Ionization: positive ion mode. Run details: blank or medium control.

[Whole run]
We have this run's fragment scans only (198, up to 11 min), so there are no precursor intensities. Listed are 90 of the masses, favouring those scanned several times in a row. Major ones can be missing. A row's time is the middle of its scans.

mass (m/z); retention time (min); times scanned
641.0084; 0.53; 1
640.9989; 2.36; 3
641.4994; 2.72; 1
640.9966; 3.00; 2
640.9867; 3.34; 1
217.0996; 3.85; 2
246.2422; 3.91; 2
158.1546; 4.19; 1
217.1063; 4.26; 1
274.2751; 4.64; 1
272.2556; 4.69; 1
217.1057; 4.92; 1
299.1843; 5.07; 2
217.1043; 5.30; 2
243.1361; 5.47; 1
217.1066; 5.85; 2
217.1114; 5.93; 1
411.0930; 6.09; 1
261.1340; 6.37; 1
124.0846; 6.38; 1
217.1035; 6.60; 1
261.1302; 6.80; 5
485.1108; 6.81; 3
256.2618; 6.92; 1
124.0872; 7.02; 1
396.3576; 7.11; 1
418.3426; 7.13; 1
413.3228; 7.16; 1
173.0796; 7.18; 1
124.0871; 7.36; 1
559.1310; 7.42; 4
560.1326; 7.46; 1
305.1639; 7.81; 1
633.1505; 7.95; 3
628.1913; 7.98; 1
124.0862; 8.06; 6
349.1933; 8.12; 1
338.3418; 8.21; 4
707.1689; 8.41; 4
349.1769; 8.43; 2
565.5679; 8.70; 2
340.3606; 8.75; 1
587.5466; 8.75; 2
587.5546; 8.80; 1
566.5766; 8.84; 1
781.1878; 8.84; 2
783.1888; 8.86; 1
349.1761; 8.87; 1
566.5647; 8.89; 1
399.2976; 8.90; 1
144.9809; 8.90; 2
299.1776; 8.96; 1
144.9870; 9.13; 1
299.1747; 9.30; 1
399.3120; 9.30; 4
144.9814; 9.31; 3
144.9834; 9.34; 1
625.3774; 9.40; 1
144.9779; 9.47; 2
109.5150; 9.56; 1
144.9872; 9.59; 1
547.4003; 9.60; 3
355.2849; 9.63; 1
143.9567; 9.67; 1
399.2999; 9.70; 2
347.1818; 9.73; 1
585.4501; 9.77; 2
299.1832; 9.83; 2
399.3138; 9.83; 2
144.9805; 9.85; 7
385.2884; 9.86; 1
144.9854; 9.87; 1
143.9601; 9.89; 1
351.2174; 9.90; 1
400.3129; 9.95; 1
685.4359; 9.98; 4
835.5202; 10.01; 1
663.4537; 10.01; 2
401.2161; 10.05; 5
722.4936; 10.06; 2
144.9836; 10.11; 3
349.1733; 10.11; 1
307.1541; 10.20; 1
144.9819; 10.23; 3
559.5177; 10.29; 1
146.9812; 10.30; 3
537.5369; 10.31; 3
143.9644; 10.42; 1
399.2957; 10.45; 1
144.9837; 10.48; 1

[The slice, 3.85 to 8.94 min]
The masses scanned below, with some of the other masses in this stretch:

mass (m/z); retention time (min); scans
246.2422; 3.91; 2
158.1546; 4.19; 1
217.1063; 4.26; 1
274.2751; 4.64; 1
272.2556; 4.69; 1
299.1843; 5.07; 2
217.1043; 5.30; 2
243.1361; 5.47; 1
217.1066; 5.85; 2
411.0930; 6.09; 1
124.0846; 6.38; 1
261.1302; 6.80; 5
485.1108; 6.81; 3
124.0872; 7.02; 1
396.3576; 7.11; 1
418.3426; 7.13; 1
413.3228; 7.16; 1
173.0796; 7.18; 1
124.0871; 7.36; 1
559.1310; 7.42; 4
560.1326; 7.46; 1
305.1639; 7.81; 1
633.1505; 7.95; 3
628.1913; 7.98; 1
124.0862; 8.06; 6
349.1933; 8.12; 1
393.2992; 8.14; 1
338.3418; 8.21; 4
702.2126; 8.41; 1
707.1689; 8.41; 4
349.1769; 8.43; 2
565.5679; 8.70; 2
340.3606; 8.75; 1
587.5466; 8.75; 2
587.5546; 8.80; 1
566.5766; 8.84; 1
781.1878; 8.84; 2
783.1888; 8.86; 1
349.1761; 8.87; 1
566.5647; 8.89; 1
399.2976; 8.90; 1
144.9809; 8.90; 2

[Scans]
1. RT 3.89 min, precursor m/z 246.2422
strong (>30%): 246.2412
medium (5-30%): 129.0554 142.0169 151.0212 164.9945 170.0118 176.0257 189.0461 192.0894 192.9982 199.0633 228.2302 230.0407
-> Composition C14H32NO2+; not identified further. A better scan would help confirm this.

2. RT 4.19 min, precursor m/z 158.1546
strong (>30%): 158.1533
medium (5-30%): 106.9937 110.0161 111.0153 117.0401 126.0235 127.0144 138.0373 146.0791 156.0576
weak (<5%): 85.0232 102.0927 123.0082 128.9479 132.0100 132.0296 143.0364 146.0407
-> Ion formula probably C9H20NO+. A better scan would help confirm this.

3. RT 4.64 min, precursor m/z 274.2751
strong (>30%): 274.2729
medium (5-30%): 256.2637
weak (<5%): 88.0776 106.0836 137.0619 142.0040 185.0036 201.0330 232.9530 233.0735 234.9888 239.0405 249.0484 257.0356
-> Composition C16H36NO2+; not identified further. A better scan would help confirm this.

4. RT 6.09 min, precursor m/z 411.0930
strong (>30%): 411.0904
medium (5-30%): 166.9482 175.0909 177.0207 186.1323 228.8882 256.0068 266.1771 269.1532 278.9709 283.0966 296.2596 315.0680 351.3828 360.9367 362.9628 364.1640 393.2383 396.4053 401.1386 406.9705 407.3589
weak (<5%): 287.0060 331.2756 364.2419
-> Ion formula probably C20H15F3N2NaO3+. Another ion of the same compound would help confirm this.

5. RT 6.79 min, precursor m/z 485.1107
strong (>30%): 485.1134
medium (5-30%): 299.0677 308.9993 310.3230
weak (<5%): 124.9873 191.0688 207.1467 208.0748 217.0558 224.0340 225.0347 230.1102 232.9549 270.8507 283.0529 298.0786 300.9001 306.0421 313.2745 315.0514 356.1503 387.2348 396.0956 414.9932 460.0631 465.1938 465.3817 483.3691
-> Ion formula probably C23H21F3N2NaO3S+. Another ion of the same compound would help confirm this.
Peak assignments:
- 124.9873 = C3H3F2OS+
- 191.0688 = C9H13F2S+
- 308.9993 = C15H7FNaO3S+ loss of C8H14F2N2
- 485.1134 = C23H21F3N2NaO3S+ precursor

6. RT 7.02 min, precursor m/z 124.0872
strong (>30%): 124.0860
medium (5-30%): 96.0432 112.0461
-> Composition C6H10N3+; not identified further. A better scan would help confirm this.

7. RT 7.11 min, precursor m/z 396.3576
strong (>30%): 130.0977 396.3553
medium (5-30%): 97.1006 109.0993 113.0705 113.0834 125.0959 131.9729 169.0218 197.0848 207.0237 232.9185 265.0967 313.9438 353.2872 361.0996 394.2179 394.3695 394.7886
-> Ranked ion formulas (unconfirmed): C23H46N3O2+ 0.12. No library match.

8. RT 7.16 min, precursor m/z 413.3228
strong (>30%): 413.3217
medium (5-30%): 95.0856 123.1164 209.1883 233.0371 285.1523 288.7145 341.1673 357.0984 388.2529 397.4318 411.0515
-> Ion formula probably C22H46NaO5+. Another ion of the same compound would help confirm this.

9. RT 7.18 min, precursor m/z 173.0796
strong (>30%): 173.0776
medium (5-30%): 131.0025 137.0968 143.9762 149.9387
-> Reads as inorganic or metal-containing ion. A better scan would help confirm this.

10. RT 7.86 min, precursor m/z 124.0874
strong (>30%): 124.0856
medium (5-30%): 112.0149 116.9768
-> Ion formula probably C6H10N3+. A better scan would help confirm this.

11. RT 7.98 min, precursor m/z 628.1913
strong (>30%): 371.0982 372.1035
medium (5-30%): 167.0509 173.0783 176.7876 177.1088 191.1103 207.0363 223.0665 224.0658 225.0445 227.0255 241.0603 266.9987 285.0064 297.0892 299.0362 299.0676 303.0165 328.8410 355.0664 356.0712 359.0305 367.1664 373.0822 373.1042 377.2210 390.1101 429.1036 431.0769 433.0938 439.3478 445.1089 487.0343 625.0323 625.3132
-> Reads as siloxane background ion. A better scan would help confirm this.

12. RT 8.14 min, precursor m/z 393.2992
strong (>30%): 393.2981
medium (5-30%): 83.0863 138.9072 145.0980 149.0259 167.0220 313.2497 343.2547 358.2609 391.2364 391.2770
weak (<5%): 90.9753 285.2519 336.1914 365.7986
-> Ion formula probably C22H42NaO4+. A better scan would help confirm this.

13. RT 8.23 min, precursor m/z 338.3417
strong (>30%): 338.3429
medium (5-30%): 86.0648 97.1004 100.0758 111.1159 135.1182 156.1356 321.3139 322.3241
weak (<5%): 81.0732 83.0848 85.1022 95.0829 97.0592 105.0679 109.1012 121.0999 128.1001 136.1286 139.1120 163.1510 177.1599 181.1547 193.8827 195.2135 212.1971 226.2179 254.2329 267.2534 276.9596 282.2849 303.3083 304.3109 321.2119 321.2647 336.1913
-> Likely the lipid FA 22:1 amide (C22H43NO, [M+H]+).

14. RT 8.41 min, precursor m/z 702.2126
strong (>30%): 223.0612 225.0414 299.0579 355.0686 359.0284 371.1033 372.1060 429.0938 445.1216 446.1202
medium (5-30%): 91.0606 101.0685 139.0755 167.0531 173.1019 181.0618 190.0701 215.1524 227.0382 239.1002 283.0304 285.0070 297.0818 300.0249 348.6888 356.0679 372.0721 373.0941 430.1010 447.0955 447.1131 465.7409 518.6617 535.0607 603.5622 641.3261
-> Reads as siloxane background ion. A better scan would help confirm this.

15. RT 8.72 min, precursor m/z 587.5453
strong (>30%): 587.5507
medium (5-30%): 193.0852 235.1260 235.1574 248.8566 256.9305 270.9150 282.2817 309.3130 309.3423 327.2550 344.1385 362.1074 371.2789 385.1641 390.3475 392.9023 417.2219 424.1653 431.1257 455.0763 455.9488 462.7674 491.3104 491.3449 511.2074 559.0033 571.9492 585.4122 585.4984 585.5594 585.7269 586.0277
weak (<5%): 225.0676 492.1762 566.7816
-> Ion formula probably C36H72N2NaO2+. Another ion of the same compound would help confirm this.

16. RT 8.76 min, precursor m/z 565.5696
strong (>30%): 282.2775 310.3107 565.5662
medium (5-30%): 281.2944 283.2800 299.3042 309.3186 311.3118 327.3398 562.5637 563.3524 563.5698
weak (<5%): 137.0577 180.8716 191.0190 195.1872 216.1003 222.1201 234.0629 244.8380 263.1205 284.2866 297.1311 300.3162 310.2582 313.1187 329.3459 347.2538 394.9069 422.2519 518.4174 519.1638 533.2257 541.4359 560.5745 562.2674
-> Tentatively N-[2-(hexadecanoylamino)ethyl]octadecanamide, CCCCCCCCCCCCCCCCCC(=O)NCCNC(=O)CCCCCCCCCCCCCCC or a related isomer (C36H72N2O2, [M+H]+). A better scan would help confirm this.
Peak assignments:
- 281.2944 = C18H37N2+
- 282.2775 = C18H36NO+
- 299.3042 = C18H39N2O+
- 310.3107 = C20H40NO+
- 565.5662 = C36H73N2O2+ precursor

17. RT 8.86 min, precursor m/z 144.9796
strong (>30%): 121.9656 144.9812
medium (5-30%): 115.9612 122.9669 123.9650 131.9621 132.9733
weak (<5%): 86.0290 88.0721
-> Reads as inorganic or metal-containing ion.

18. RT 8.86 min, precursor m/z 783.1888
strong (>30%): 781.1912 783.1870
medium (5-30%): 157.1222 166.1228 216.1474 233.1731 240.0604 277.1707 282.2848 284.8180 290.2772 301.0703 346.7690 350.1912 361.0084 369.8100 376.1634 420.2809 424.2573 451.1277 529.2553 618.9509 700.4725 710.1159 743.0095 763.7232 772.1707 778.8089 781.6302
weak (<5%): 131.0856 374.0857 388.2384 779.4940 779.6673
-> No confident formula. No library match.

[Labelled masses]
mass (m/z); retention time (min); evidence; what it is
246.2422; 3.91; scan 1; probably C14H32NO2+
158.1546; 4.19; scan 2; tentatively C9H20NO+
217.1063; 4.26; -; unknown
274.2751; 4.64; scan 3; probably C16H36NO2+
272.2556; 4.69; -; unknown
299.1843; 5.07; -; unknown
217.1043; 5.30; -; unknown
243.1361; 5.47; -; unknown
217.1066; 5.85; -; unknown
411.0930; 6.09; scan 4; tentatively C20H15F3N2NaO3+
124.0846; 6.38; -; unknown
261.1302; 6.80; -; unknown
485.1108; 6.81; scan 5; tentatively C23H21F3N2NaO3S+
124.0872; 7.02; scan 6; probably C6H10N3+
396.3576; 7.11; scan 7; unknown
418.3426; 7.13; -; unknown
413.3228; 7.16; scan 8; tentatively C22H46NaO5+
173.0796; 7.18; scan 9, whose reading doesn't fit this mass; unknown
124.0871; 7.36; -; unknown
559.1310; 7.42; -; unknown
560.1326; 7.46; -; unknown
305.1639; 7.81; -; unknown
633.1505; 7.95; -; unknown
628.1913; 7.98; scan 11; probably a siloxane background ion
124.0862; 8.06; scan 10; tentatively C6H10N3+
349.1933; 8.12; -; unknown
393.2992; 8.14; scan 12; tentatively C22H42NaO4+
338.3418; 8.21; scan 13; likely FA 22:1 amide, C22H43NO [M+H]+, usually a lab contaminant
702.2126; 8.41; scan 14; probably a siloxane background ion
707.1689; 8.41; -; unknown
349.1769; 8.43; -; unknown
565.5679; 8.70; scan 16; tentatively N-[2-(hexadecanoylamino)ethyl]octadecanamide or an isomer, C36H72N2O2 [M+H]+, usually a lab contaminant
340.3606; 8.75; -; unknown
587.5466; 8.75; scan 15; tentatively C36H72N2NaO2+
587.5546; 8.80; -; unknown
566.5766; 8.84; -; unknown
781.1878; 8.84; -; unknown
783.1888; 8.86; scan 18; unknown
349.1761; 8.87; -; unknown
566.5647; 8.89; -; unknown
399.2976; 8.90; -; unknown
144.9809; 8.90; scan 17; probably an inorganic or metal-containing ion